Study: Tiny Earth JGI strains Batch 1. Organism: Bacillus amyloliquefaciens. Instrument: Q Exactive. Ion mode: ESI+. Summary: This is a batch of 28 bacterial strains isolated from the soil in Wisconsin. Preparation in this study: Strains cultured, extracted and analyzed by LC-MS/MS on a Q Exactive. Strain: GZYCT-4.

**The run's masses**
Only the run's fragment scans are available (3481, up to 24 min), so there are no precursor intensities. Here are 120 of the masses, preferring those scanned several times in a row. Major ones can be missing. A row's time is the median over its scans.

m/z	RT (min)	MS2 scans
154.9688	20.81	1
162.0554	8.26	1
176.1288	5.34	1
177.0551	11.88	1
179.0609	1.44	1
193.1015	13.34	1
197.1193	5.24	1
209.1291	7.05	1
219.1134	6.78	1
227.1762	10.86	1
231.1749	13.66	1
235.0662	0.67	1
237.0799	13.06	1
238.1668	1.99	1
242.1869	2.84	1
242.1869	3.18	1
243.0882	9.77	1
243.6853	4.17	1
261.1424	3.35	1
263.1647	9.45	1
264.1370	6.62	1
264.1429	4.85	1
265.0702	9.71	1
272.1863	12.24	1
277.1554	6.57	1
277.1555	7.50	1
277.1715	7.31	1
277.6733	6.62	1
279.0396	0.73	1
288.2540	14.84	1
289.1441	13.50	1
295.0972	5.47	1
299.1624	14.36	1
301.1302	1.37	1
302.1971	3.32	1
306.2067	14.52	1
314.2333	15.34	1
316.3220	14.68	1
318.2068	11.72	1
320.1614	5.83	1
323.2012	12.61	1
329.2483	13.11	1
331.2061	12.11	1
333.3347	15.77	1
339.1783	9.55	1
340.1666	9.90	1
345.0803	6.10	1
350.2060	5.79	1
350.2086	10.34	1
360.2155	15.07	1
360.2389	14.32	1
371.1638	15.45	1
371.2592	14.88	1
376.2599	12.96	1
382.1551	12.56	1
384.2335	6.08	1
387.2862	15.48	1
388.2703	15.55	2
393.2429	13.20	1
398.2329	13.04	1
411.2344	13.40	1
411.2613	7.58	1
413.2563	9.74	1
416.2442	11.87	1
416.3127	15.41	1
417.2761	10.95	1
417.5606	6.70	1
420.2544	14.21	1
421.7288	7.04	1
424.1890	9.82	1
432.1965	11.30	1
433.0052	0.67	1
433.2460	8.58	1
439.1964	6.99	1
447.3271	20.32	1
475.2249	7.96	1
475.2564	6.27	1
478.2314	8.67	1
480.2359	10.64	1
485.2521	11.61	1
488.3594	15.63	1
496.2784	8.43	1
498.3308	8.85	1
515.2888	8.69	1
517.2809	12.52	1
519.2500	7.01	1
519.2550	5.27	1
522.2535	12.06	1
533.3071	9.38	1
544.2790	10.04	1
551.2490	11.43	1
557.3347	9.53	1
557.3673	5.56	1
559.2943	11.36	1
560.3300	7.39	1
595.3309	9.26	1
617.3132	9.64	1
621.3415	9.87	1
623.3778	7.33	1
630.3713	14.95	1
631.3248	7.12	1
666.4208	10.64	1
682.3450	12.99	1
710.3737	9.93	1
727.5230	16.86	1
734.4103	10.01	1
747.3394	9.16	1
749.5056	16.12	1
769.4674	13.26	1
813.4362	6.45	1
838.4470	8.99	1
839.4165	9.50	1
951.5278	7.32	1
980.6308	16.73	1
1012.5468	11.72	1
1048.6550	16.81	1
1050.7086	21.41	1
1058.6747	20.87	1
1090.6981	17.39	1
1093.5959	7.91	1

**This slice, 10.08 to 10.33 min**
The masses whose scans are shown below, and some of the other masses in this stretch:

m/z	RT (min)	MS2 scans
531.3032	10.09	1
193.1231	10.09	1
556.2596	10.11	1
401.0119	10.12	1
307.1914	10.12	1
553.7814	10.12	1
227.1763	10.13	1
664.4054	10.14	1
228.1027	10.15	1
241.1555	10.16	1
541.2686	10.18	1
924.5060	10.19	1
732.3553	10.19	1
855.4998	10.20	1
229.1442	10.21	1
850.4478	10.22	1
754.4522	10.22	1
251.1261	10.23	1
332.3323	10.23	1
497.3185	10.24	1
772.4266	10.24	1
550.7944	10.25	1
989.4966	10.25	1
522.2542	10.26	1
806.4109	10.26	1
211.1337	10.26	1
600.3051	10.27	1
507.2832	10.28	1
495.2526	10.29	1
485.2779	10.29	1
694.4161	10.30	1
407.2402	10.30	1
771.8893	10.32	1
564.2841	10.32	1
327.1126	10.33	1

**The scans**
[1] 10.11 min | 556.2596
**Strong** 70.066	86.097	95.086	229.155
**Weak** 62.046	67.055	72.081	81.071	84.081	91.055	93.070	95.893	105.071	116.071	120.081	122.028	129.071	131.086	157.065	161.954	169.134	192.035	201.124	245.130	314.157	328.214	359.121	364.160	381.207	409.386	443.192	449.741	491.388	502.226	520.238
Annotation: Tentative composition C27H42NO9S+. Another ion of the same compound would help confirm this.
Peak formulas, by exact mass:
- 520.238 = C27H38NO7S+ (loss of 2 H2O)
- 502.226 = C27H36NO6S+ (loss of 3 H2O)
- 443.192 = C25H31O5S+
- 381.207 = C24H29O4+
- 328.214 = C17H30NO5+
- 157.065 = C11H9O+
- 131.086 = C10H11+
- 129.071 = C10H9+
- 122.028 = C3H8NO2S+
- 120.081 = C8H10N+
- 116.071 = C5H10NO2+
- 105.071 = C8H9+
- 95.086 = C7H11+
- 93.070 = C7H9+
- 91.055 = C7H7+
- 86.097 = C5H12N+
- 84.081 = C5H10N+
- 81.071 = C6H9+
- 72.081 = C4H10N+
- 70.066 = C4H8N+

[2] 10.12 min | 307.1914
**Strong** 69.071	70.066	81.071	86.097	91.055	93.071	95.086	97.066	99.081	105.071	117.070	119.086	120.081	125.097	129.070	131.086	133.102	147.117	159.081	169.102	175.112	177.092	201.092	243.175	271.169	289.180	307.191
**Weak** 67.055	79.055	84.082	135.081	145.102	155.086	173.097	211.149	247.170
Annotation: Neutral losses: H2O to 289.180, 2 H2O to 271.169, CH2O2 + H2O to 243.175. Low-mass fragments fit 147.117 C11H15+, 145.102 C11H13+, 133.102 C10H13+, 131.086 C10H11+, 129.070 C10H9+, 125.097 C8H13O+, 120.081 C8H10N+, 119.086 C9H11+, 117.070 C9H9+, 105.071 C8H9+, 99.081 C6H11O+, 97.066 C6H9O+, 93.071 C7H9+, 91.055 C7H7+, 86.097 C5H12N+. Commonly read as 120.081 (phenylalanine immonium), 91.055 (benzyl or tropylium), 86.097 (leucine or isoleucine immonium), though other structures fit.

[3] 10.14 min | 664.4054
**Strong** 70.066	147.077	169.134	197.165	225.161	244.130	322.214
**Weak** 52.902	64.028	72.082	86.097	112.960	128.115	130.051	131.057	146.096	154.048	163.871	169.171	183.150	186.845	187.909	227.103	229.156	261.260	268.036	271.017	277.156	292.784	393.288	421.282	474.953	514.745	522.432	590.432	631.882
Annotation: Likely formula C32H53N7O8 ([M+H]+, ion C32H54N7O8+).
Peak formulas, by exact mass:
- 322.214 = C17H28N3O3+
- 244.130 = C10H18N3O4+
- 227.103 = C10H15N2O4+
- 225.161 = C12H21N2O2+
- 197.165 = C11H21N2O+
- 169.171 = C10H21N2+
- 169.134 = C9H17N2O+
- 147.077 = C5H11N2O3+
- 86.097 = C5H12N+
- 70.066 = C4H8N+

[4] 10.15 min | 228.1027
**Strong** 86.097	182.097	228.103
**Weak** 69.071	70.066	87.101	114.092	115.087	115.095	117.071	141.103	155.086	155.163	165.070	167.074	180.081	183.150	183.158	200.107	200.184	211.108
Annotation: Tentative composition C14H14NO2+.
Peak formulas, by exact mass:
- 228.103 = precursor
- 182.097 = C13H12N+ (loss of CH2O2)
- 180.081 = C13H10N+ (loss of CH4O2)
- 165.070 = C13H9+ (loss of CH5NO2)

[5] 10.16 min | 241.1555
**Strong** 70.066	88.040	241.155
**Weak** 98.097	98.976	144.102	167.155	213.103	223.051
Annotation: Likely formula C12H20N2O3 ([M+H]+, ion C12H21N2O3+).
Candidates for C12H20N2O3 [M+H]+, with the chance of each:
- 41% O=C(NC1(C(=O)O)CCCCC1)C1CCCN1
- 59% none of these
Peak formulas, by exact mass:
- 241.155 = precursor
- 88.040 = C3H6NO2+
- 70.066 = C4H8N+

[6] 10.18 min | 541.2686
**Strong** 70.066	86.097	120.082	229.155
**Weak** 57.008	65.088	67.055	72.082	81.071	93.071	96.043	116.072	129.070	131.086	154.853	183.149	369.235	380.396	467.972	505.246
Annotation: Low-mass fragments fit 131.086 C10H11+, 129.070 C10H9+, 120.082 C8H10N+. Commonly read as 120.082 (phenylalanine immonium), though other structures fit.

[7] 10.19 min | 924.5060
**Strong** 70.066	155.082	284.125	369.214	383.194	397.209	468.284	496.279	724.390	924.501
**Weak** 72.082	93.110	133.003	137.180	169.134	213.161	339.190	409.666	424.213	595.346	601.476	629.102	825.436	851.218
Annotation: Low-mass fragments fit 169.134 C9H17N2O+, 155.082 C7H11N2O2+.

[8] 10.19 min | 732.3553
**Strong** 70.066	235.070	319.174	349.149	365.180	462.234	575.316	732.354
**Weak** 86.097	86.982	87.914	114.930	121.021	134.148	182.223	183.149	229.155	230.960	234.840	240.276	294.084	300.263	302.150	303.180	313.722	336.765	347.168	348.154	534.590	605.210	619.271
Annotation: Likely formula C32H51N7O11 ([M+Na]+, ion C32H51N7NaO11+). Another ion of the same compound would help confirm this.
Peak formulas, by exact mass:
- 732.354 = precursor
- 619.271 = C26H40N6NaO10+
- 348.154 = C15H23N3NaO5+
- 235.070 = C9H12N2NaO4+
- 229.155 = C11H21N2O3+
- 183.149 = C10H19N2O+
- 86.097 = C5H12N+
- 70.066 = C4H8N+

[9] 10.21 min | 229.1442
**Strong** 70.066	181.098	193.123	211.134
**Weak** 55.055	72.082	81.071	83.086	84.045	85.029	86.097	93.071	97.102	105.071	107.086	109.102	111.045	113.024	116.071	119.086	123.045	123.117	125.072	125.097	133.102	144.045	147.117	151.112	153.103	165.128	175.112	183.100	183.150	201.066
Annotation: Neutral losses: H2O to 211.134, 2 H2O to 193.123. Low-mass fragments fit 165.128 C11H17O+, 107.086 C8H11+, 97.102 C7H13+, 86.097 C5H12N+.

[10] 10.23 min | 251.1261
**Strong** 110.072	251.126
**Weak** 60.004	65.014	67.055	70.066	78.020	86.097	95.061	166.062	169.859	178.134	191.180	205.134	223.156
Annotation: Low-mass fragments fit 110.072 C5H8N3+, 95.061 C5H7N2+, 86.097 C5H12N+. Commonly read as 110.072 (histidine immonium), 86.097 (leucine or isoleucine immonium), though other structures fit.

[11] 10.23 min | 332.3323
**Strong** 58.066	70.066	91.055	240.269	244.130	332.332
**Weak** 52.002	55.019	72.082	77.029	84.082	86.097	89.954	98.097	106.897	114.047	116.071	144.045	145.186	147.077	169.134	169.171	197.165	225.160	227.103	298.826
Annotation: Tentatively Benzyl-dimethyl-tetradecylammonium, CCCCCCCCCCCCCC[N+](C)(C)Cc1ccccc1 or a related isomer (C23H42N, [M]+). Class: Benzene and substituted derivatives.
Peak formulas, by exact mass:
- 332.332 = precursor
- 240.269 = C16H34N+ (loss of C7H8)
- 98.097 = C6H12N+
- 91.055 = C7H7+
- 86.097 = C5H12N+
- 84.082 = C5H10N+
- 72.082 = C4H10N+
- 70.066 = C4H8N+
- 58.066 = C3H8N+

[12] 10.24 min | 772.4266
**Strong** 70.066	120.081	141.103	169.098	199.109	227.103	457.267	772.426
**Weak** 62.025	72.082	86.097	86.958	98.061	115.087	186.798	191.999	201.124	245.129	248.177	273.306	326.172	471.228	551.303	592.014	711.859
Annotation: Low-mass fragments fit 169.098 C8H13N2O2+, 141.103 C7H13N2O+, 120.081 C8H10N+, 115.087 C5H11N2O+, 86.097 C5H12N+. Commonly read as 120.081 (phenylalanine immonium), though other structures fit.

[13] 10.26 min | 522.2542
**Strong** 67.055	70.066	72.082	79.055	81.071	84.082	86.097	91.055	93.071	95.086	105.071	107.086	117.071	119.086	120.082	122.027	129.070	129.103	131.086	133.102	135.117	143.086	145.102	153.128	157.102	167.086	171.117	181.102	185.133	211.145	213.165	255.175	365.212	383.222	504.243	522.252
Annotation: Tentative composition C27H40NO7S+. A better scan would help confirm this.
Peak formulas, by exact mass:
- 522.252 = precursor
- 504.243 = C27H38NO6S+ (loss of H2O)
- 383.222 = C24H31O4+
- 365.212 = C24H29O3+
- 255.175 = C18H23O+
- 213.165 = C16H21+
- 185.133 = C14H17+
- 181.102 = C14H13+
- 171.117 = C13H15+
- 167.086 = C13H11+
- 157.102 = C12H13+
- 153.128 = C10H17O+
- 145.102 = C11H13+
- 143.086 = C11H11+
- 135.117 = C10H15+
- 133.102 = C10H13+
- 131.086 = C10H11+
- 129.070 = C10H9+
- 122.027 = C3H8NO2S+
- 120.082 = C8H10N+
- 119.086 = C9H11+
- 117.071 = C9H9+
- 107.086 = C8H11+
- 105.071 = C8H9+
- 95.086 = C7H11+
- 93.071 = C7H9+
- 91.055 = C7H7+
- 86.097 = C5H12N+
- 84.082 = C5H10N+
- 81.071 = C6H9+
- 79.055 = C6H7+
- 72.082 = C4H10N+
- 70.066 = C4H8N+
- 67.055 = C5H7+

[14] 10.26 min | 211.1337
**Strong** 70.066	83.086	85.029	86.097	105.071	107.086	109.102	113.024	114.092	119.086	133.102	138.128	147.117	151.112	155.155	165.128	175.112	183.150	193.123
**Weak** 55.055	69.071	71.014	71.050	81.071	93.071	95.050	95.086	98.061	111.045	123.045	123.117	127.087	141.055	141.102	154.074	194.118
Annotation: Neutral losses: H2O to 193.123, CH2O2 to 165.128, C2H4O2 to 151.112, CH2O2 + H2O to 147.117. Low-mass fragments fit 165.128 C11H17O+, 151.112 C10H15O+, 147.117 C11H15+, 138.128 C9H16N+, 133.102 C10H13+, 123.045 C7H7O2+, 119.086 C9H11+, 113.024 C5H5O3+, 109.102 C8H13+, 107.086 C8H11+, 105.071 C8H9+, 95.086 C7H11+, 93.071 C7H9+, 86.097 C5H12N+, 85.029 C4H5O2+, 83.086 C6H11+, 81.071 C6H9+. Commonly read as 86.097 (leucine or isoleucine immonium), though other structures fit.

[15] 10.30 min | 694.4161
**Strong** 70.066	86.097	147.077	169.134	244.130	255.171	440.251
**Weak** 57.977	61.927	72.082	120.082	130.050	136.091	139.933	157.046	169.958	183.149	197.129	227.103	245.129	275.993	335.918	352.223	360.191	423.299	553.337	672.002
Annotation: Tentative composition C33H56N7O9+.
Peak formulas, by exact mass:
- 255.171 = C13H23N2O3+
- 244.130 = C10H18N3O4+
- 227.103 = C10H15N2O4+
- 197.129 = C10H17N2O2+
- 169.134 = C9H17N2O+
- 147.077 = C5H11N2O3+
- 86.097 = C5H12N+
- 70.066 = C4H8N+

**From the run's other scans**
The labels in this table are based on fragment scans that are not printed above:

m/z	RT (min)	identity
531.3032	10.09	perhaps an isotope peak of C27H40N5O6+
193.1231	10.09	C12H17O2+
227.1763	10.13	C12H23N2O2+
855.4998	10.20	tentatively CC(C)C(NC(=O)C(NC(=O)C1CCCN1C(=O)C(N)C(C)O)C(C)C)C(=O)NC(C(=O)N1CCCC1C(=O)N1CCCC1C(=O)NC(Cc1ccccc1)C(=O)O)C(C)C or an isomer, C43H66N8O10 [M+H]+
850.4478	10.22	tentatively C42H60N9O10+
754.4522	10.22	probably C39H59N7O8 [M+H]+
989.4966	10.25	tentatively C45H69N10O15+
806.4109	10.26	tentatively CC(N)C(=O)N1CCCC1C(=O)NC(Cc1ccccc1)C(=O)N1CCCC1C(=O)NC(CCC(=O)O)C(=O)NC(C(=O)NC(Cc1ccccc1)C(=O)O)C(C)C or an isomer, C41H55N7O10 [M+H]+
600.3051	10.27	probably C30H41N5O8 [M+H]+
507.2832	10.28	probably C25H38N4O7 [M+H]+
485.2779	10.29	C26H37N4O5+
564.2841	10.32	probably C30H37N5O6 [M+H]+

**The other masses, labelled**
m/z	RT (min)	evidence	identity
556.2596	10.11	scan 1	tentatively C27H42NO9S+
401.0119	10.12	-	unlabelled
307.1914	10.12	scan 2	unlabelled
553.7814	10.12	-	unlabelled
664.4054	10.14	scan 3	probably C32H53N7O8 [M+H]+
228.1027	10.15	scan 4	tentatively C14H14NO2+
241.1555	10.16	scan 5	probably C12H20N2O3 [M+H]+
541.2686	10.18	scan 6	unlabelled
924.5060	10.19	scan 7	unlabelled
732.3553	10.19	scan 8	probably C32H51N7O11 [M+Na]+
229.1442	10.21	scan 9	unlabelled
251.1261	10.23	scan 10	unlabelled
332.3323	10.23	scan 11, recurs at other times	tentatively Benzyl-dimethyl-tetradecylammonium or an isomer, C23H42N [M]+, usually a lab contaminant (perhaps background, or a peak's tail)
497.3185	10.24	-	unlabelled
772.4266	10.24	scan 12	unlabelled
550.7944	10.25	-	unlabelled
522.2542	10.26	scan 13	tentatively C27H40NO7S+
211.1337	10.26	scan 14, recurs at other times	unlabelled (perhaps background, or a peak's tail)
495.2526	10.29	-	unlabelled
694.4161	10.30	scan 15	tentatively C33H56N7O9+
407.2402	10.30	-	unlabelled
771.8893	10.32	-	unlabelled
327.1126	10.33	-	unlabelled